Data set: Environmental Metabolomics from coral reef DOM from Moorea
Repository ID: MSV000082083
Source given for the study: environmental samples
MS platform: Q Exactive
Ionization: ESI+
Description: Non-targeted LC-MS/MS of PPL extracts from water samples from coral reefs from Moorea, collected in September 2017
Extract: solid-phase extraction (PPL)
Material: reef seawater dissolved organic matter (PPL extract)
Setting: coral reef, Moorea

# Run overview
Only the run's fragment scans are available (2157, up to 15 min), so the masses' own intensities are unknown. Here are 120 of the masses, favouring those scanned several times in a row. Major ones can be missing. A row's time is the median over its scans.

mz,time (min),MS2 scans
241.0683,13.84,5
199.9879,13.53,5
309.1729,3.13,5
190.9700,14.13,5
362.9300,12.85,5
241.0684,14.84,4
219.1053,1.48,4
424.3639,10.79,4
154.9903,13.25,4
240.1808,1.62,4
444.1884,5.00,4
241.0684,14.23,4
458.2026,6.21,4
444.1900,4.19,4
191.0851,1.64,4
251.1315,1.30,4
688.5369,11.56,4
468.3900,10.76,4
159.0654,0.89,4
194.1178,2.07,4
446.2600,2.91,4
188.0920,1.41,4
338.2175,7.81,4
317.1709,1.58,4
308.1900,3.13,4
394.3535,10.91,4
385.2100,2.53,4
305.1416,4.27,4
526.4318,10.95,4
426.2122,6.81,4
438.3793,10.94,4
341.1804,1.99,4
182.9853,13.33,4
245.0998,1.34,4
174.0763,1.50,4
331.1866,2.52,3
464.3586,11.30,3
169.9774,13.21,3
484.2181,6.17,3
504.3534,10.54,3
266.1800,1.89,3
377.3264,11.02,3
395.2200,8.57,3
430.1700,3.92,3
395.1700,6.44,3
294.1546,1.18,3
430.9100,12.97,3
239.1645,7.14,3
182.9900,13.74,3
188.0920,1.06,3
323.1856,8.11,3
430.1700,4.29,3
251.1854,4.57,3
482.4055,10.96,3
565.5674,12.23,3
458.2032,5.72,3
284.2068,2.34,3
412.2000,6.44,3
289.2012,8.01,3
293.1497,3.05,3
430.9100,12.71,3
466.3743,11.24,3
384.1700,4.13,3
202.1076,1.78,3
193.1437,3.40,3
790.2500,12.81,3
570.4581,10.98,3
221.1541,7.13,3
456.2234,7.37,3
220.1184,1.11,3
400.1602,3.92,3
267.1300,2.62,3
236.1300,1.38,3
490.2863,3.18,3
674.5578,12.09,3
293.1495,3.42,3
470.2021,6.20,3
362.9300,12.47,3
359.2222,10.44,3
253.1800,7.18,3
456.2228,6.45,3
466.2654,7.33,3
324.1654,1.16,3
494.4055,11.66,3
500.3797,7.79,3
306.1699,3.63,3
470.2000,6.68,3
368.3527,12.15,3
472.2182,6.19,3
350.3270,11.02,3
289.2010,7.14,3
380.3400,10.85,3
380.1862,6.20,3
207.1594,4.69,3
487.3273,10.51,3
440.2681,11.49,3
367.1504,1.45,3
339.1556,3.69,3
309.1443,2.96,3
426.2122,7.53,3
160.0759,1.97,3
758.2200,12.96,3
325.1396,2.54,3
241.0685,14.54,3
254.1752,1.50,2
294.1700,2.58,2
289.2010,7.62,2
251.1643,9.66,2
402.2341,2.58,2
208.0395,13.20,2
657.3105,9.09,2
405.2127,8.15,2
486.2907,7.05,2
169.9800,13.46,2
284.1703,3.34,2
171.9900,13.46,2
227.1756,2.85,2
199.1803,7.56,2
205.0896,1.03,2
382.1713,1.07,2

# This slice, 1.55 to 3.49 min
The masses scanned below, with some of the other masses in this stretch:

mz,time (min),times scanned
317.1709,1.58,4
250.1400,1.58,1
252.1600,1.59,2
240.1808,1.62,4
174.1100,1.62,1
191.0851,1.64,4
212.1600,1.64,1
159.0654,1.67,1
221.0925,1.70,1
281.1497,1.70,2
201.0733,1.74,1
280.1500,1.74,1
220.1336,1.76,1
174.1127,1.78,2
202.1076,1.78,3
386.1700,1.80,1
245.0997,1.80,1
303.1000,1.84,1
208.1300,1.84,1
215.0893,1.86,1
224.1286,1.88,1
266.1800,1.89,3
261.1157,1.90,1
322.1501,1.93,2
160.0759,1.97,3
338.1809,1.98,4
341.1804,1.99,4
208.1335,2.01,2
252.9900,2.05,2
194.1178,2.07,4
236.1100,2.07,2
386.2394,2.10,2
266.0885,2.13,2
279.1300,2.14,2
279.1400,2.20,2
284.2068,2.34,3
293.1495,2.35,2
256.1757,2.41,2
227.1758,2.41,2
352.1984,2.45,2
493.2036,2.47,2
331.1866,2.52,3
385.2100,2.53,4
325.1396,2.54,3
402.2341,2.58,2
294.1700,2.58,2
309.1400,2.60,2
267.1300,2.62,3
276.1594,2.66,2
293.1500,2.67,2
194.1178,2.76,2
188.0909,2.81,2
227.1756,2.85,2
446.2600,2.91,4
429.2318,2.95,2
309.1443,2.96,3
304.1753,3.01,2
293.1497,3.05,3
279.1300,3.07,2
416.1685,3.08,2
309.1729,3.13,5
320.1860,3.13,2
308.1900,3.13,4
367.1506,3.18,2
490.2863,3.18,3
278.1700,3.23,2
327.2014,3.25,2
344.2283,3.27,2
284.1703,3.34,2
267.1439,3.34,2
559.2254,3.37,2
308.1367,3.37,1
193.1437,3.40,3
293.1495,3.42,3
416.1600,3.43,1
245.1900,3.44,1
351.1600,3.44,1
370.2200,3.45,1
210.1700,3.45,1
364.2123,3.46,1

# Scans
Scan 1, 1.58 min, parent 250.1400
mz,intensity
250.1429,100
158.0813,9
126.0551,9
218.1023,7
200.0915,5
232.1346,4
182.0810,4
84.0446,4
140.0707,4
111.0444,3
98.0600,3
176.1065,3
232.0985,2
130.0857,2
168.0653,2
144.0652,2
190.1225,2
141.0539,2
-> Ranked ion formulas (unconfirmed): C9H20N3O5+ 0.76. Top candidate: [M+H]+ of C9H19N3O5. Under C9H20N3O5+: fragments: 168.0653 C8H10NO3+, 158.0813 C7H12NO3+, 144.0652 C6H10NO3+, 141.0539 C7H9O3+, 140.0707 C7H10NO2+, 130.0857 C6H12NO2+, 126.0551 C6H8NO2+, 111.0444 C6H7O2+, 98.0600 C5H8NO+, 84.0446 C4H6NO+.

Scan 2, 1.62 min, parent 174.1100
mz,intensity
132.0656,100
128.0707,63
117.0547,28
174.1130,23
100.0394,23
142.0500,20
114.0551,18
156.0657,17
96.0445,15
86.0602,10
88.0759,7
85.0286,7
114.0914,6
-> Likely formula C8H15NO3 ([M+H]+, ion C8H16NO3+).
Peak formulas, by exact mass:
174.1130: C8H16NO3+ precursor
132.0656: C5H10NO3+ (loss of C3H6)
128.0707: C6H10NO2+ (loss of C2H6O)
117.0547: C5H9O3+ (loss of C3H7N)
114.0914: C6H12NO+ (loss of C2H4O2)
114.0551: C5H8NO2+ (loss of C3H8O)
100.0394: C4H6NO2+ (loss of C4H10O)
96.0445: C5H6NO+
88.0759: C4H10NO+ (loss of C4H6O2)
86.0602: C4H8NO+ (loss of C4H8O2)
85.0286: C4H5O2+ (loss of C4H11NO)

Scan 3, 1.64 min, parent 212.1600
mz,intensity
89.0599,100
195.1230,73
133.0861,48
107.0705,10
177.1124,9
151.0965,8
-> Fragments with one fitting formula: 151.0965 C6H15O4+, 107.0705 C4H11O3+.

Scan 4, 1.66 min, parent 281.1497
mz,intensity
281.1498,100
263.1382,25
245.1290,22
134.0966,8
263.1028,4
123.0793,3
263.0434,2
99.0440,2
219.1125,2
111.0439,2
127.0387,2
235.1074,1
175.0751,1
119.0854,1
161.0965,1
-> Best ion formula, uncertain: C14H21N2O4+.

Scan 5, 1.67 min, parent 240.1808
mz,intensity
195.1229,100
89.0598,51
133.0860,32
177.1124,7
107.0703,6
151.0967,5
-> Likely 3,6,9,12-Tetraoxatetradecan-1-ol, CCOCCOCCOCCOCCO (C10H22O5, [M+NH4]+). Likely class: Organooxygen compounds.
Peak formulas, by exact mass:
195.1229: C8H19O5+ (loss of C2H7N)
177.1124: C8H17O4+
151.0967: C6H15O4+ (piece *OCCOCCOCCO)
107.0703: C4H11O3+ (piece *OCCOCCO)
89.0598: C4H9O2+
Ranked candidates for C10H22O5 [M+NH4]+:
3,6,9,12-Tetraoxatetradecan-1-ol, CCOCCOCCOCCOCCO (0.73)
other (0.27)

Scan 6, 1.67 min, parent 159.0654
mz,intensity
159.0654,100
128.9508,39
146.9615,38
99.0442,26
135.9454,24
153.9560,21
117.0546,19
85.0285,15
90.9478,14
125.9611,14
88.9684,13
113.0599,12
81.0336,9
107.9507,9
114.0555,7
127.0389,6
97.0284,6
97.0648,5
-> Ion formula C7H11O4+; adduct and structure open. Possibly formed in the source.

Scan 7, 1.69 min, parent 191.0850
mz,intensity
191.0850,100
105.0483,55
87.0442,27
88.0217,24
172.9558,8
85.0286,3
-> Likely formula C7H14N2O2S ([M+H]+, ion C7H15N2O2S+).
Peak formulas, by exact mass:
191.0850: C7H15N2O2S+ precursor
105.0483: C3H9N2S+ (loss of C4H6O2)
88.0217: C3H6NS+
87.0442: C4H7O2+
85.0286: C4H5O2+

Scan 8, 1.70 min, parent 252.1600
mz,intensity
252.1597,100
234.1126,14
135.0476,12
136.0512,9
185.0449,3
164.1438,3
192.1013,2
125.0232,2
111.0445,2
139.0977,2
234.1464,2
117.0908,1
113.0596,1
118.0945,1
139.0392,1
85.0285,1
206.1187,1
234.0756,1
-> Best ion formula, uncertain: C14H22NO3+. Another ion of the same compound would help confirm this.

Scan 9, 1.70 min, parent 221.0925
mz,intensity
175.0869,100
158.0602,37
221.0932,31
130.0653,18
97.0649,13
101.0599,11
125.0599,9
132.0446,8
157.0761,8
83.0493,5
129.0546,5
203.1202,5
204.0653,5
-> [M+H]+ of C11H12N2O3; best candidate, uncertain: Oxindolylalanine, NC(CC1C(=O)Nc2ccccc21)C(=O)O.
Peak formulas, by exact mass:
221.0932: C11H13N2O3+ precursor
204.0653: C11H10NO3+ (loss of NH3)
175.0869: C10H11N2O+ (loss of CH2O2)
158.0602: C10H8NO+ (loss of CH5NO2)
157.0761: C10H9N2+ (loss of CH2O2 + H2O)
132.0446: C8H6NO+ (loss of C3H7NO2)
130.0653: C9H8N+ (loss of C2H5NO3)
129.0546: C6H9O3+ (loss of C5H4N2)
125.0599: C7H9O2+ (loss of C4H4N2O)
101.0599: C5H9O2+
97.0649: C6H9O+
83.0493: C5H7O+
Ranked candidates for C11H12N2O3 [M+H]+:
Oxindolylalanine, NC(CC1C(=O)Nc2ccccc21)C(=O)O (0.62)
O=C(O)C1CC2c3ccccc3NOC2N1 (0.04)
2-(3-amino-2-oxo-3,4-dihydro-1H-quinolin-4-yl)acetic acid, NC1C(=O)Nc2ccccc2C1CC(=O)O (0.04)
O=C(O)C1CC2(O)c3ccccc3NC2N1 (0.03)
other (0.27)

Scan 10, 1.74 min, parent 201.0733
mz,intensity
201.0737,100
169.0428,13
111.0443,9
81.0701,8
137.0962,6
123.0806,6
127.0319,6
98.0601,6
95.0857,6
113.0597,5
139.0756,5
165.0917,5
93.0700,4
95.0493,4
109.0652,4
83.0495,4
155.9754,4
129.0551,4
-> Best ion formula, uncertain: C7H14NaO5+. This scan alone may not settle the call.

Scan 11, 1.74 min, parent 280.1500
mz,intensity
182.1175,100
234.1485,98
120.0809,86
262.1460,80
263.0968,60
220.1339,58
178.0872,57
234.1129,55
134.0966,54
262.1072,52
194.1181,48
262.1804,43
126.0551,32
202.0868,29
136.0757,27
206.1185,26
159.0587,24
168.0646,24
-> Unassigned.

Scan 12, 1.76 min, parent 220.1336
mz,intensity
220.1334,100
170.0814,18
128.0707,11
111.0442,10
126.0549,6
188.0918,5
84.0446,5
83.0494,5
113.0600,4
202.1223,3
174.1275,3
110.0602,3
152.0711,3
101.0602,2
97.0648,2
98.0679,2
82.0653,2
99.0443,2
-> Likely formula C13H17NO2 ([M+H]+, ion C13H18NO2+).
Peak formulas, by exact mass:
220.1334: C13H18NO2+ precursor
202.1223: C13H16NO+ (loss of H2O)
174.1275: C12H16N+ (loss of CH2O2)
152.0711: C8H10NO2+ (loss of C5H8)
128.0707: C6H10NO2+ (loss of C7H8)
126.0549: C6H8NO2+ (loss of C7H10)
113.0600: C6H9O2+
111.0442: C6H7O2+
110.0602: C6H8NO+
101.0602: C5H9O2+
99.0443: C5H7O2+
97.0648: C6H9O+
84.0446: C4H6NO+
83.0494: C5H7O+
82.0653: C5H8N+

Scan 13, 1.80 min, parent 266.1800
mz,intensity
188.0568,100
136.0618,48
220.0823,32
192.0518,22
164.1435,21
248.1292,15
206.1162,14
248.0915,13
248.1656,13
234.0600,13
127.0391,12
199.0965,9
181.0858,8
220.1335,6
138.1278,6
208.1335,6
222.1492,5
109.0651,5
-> Unknown.

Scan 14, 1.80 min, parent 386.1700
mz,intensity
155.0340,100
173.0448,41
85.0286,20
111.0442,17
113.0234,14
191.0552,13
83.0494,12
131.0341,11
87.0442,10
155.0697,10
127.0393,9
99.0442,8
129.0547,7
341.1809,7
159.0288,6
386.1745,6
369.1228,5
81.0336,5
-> Fragments with one fitting formula: 173.0448 C7H9O5+, 159.0288 C6H7O5+, 155.0340 C7H7O4+, 131.0341 C5H7O4+, 129.0547 C6H9O3+, 127.0393 C6H7O3+, 113.0234 C5H5O3+, 111.0442 C6H7O2+, 99.0442 C5H7O2+, 87.0442 C4H7O2+, 85.0286 C4H5O2+, 83.0494 C5H7O+.

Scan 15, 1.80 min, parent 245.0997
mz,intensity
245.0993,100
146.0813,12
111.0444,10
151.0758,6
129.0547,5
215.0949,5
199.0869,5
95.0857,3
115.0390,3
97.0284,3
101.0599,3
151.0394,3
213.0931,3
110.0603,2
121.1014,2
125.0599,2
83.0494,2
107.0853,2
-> Fragments with one fitting formula: 121.1014 C9H13+, 110.0603 C6H8NO+, 107.0853 C8H11+, 101.0599 C5H9O2+, 95.0857 C7H11+, 83.0494 C5H7O+.

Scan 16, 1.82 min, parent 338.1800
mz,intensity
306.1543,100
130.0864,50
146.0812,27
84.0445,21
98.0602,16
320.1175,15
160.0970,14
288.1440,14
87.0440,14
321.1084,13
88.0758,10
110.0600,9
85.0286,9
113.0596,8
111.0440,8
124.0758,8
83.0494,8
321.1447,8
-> Likely formula C14H27NO8 ([M+H]+, ion C14H28NO8+).
Peak formulas, by exact mass:
306.1543: C13H24NO7+ (loss of CH4O)
288.1440: C13H22NO6+
160.0970: C7H14NO3+
146.0812: C6H12NO3+
130.0864: C6H12NO2+
124.0758: C7H10NO+
113.0596: C6H9O2+
111.0440: C6H7O2+
110.0600: C6H8NO+
98.0602: C5H8NO+
88.0758: C4H10NO+
87.0440: C4H7O2+
85.0286: C4H5O2+
84.0445: C4H6NO+
83.0494: C5H7O+

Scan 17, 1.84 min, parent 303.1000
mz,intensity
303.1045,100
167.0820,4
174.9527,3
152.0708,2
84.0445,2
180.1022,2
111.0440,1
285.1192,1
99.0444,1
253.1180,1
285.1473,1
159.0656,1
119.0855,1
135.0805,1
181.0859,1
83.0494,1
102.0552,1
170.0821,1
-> Fragments with one fitting formula: 167.0820 C8H11N2O2+, 159.0656 C7H11O4+, 152.0708 C8H10NO2+, 135.0805 C9H11O+, 119.0855 C9H11+, 111.0440 C6H7O2+, 102.0552 C4H8NO2+, 99.0444 C5H7O2+, 84.0445 C4H6NO+, 83.0494 C5H7O+. Possible markers: 84.0445 (glutamate or glutamine fragment).

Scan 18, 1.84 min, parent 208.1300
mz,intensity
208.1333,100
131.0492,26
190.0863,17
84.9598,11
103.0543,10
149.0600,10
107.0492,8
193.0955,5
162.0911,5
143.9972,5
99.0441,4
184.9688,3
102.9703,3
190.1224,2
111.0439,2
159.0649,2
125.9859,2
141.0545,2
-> Fragments with one fitting formula: 162.0911 C10H12NO+, 99.0441 C5H7O2+.

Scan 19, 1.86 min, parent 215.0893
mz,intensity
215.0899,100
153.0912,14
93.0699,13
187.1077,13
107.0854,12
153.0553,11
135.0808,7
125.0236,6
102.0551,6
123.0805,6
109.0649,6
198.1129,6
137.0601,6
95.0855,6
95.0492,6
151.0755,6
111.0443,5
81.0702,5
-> Best ion formula, uncertain: C8H16NaO5+. This scan alone may not settle the call.

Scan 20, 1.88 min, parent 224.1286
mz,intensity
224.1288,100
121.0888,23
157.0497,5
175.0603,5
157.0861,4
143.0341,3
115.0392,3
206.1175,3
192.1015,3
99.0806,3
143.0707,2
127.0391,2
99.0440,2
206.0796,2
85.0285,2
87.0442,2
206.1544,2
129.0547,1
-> Best ion formula, uncertain: C12H18NO3+.
Peak formulas, by exact mass:
224.1288: C12H18NO3+ precursor
206.1175: C12H16NO2+ (loss of H2O)
192.1015: C11H14NO2+ (loss of CH4O)
157.0861: C8H13O3+ (loss of C4H5N)
143.0707: C7H11O3+ (loss of C5H7N)
129.0547: C6H9O3+ (loss of C6H9N)
127.0391: C6H7O3+ (loss of C6H11N)
121.0888: C8H11N+•
115.0392: C5H7O3+
99.0806: C6H11O+
99.0440: C5H7O2+
87.0442: C4H7O2+
85.0285: C4H5O2+

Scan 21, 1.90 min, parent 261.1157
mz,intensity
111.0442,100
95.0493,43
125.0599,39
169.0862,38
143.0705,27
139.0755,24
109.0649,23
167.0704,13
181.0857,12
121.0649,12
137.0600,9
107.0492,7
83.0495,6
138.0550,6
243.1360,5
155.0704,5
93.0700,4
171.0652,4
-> Ranked ion formulas (unconfirmed): C12H21O4S+ 0.76. Under C12H21O4S+: fragment formulas: 181.0857 C10H13O3+, 171.0652 C8H11O4+, 169.0862 C9H13O3+, 167.0704 C9H11O3+, 155.0704 C8H11O3+, 143.0705 C7H11O3+, 139.0755 C8H11O2+, 137.0600 C8H9O2+, 125.0599 C7H9O2+, 121.0649 C8H9O+, 111.0442 C6H7O2+, 109.0649 C7H9O+, 107.0492 C7H7O+, 95.0493 C6H7O+, 93.0700 C7H9+, 83.0495 C5H7O+.

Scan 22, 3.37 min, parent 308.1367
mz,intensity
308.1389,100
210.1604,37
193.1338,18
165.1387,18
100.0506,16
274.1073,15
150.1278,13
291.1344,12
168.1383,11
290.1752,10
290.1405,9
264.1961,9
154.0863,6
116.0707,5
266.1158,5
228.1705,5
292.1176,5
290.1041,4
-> Losses from the precursor: HPO3 to 228.1705, H3PO4 to 210.1604. Fragments with one fitting formula: 168.1383 C10H18NO+, 165.1387 C10H17N2+, 154.0863 C8H12NO2+, 150.1278 C10H16N+, 116.0707 C5H10NO2+, 100.0506 C3H6N3O+. Ranked ion formulas (unconfirmed): C11H23N3O5P+ 0.30.

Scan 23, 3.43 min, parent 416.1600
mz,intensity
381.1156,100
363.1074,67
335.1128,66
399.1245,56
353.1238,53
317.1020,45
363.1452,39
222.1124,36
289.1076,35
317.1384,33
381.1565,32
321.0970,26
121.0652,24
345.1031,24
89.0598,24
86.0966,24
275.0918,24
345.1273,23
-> Fragments with one fitting formula: 121.0652 C8H9O+, 89.0598 C4H9O2+, 86.0966 C5H12N+. Possible markers: 89.0598 (polyethylene glycol unit), 86.0966 (leucine or isoleucine immonium).

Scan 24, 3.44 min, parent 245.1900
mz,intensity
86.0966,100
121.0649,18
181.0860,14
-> Fragments with one fitting formula: 121.0649 C8H9O+.

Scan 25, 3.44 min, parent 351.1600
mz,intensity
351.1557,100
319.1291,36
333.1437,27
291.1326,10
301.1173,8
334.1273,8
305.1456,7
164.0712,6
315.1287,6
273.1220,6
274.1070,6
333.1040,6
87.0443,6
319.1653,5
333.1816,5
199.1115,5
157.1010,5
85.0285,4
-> Fragments with one fitting formula: 157.1010 C12H13+, 87.0443 C4H7O2+, 85.0285 C4H5O2+.

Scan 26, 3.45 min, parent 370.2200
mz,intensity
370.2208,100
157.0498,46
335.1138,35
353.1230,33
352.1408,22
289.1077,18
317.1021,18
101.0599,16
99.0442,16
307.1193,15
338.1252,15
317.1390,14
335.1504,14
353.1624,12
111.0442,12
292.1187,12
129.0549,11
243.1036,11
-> Reads as metal adduct ion.

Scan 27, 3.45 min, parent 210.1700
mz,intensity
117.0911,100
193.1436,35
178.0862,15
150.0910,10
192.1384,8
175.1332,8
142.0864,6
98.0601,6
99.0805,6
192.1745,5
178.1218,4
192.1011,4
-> Likely formula C9H20O4 ([M+NH4]+, ion C9H24NO4+). This scan alone may not settle the call.
Peak formulas, by exact mass:
193.1436: C9H21O4+ (loss of NH3)
175.1332: C9H19O3+ (loss of H2O + NH3)
117.0911: C6H13O2+
99.0805: C6H11O+

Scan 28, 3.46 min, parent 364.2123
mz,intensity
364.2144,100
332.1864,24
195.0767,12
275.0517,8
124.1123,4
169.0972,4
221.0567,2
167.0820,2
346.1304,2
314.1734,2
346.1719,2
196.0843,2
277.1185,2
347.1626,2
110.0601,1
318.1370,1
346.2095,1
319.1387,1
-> Likely formula C20H29NO5 ([M+H]+, ion C20H30NO5+). This scan alone may not settle the call.
Peak formulas, by exact mass:
364.2144: C20H30NO5+ precursor
332.1864: C19H26NO4+ (loss of CH4O)
124.1123: C8H14N+
110.0601: C6H8NO+

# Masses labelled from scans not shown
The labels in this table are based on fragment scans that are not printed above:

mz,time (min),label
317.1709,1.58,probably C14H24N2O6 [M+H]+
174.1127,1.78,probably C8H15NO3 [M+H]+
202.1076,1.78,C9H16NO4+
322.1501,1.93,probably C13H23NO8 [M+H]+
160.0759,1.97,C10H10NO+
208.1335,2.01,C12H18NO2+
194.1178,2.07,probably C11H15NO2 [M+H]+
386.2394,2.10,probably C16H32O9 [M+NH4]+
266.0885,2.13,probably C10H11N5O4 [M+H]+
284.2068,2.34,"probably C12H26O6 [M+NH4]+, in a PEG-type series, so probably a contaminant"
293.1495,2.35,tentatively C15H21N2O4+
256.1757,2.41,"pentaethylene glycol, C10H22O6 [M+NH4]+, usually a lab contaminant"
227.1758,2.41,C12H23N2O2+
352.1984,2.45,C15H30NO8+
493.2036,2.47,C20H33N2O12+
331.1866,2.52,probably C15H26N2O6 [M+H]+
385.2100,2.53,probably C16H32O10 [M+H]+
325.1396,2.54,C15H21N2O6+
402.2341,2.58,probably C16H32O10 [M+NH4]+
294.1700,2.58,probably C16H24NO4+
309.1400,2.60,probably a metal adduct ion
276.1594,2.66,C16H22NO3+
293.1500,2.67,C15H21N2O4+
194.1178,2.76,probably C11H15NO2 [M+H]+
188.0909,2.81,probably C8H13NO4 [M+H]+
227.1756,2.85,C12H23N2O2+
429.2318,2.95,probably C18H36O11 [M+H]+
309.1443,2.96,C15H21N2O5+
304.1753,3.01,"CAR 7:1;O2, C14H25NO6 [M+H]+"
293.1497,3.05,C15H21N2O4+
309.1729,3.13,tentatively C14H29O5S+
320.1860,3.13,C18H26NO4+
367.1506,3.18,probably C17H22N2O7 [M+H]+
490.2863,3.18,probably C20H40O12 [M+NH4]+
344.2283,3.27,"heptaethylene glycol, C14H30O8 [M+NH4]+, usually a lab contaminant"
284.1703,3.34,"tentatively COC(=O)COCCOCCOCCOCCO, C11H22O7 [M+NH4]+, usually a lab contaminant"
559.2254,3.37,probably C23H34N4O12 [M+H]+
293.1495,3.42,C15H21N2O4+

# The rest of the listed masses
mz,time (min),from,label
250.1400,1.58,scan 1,not assigned
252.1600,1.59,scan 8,tentatively C14H22NO3+
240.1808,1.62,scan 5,"likely 3,6,9,12-Tetraoxatetradecan-1-ol, C10H22O5 [M+NH4]+, usually a lab contaminant"
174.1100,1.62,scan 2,probably C8H15NO3 [M+H]+
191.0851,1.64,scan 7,probably C7H14N2O2S [M+H]+
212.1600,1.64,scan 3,not assigned
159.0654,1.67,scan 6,probably C7H11O4+
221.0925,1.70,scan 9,"tentatively Oxindolylalanine, C11H12N2O3 [M+H]+"
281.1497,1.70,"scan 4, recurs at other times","tentatively C14H21N2O4+ (perhaps background, or a peak's tail)"
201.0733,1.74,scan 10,tentatively C7H14NaO5+
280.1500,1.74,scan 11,not assigned
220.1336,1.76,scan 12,probably C13H17NO2 [M+H]+
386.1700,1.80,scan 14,not assigned
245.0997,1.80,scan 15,not assigned
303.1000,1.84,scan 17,not assigned
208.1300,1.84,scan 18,not assigned
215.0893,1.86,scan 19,tentatively C8H16NaO5+
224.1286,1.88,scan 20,tentatively C12H18NO3+
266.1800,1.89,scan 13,not assigned
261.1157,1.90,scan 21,not assigned
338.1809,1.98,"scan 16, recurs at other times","probably C14H27NO8 [M+H]+ (perhaps background, or a peak's tail)"
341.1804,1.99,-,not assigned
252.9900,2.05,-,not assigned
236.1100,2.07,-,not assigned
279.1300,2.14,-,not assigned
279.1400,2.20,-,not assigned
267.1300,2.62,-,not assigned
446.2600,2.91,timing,probably [M+NH4]+ of the molecule that gives 429.2318 (C18H36O11)
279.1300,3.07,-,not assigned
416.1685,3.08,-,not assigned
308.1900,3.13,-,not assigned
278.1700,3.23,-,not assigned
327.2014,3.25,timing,"probably [M+H]+ of the molecule that gives 344.2283 (heptaethylene glycol), usually a lab contaminant"
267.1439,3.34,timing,"probably [M+H]+ of the molecule that gives 284.1703 (tentatively COC(=O)COCCOCCOCCOCCO), usually a lab contaminant"
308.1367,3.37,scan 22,not assigned
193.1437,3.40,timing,probably [M+H]+ of the molecule that gives 210.1700 (C9H20O4)
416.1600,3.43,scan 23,not assigned
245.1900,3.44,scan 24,not assigned
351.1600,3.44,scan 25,not assigned
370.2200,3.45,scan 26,probably a metal adduct ion
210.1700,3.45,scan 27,probably C9H20O4 [M+NH4]+
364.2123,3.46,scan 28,probably C20H29NO5 [M+H]+

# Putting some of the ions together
- At 2.95 min, 2 masses probably come from one molecule, C18H36O11: 429.2318 [M+H]+ and 446.2600 [M+NH4]+.
- At 3.27 min, 2 masses probably come from one molecule, heptaethylene glycol (C14H30O8), usually a lab contaminant: 344.2283 [M+NH4]+ and 327.2014 [M+H]+.
- At 3.34 min, 2 masses probably come from one molecule, tentatively COC(=O)COCCOCCOCCOCCO (C11H22O7), usually a lab contaminant: 284.1703 [M+NH4]+ and 267.1439 [M+H]+.
- At 3.45 min, 2 masses probably come from one molecule, C9H20O4: 210.1700 [M+NH4]+ and 193.1437 [M+H]+.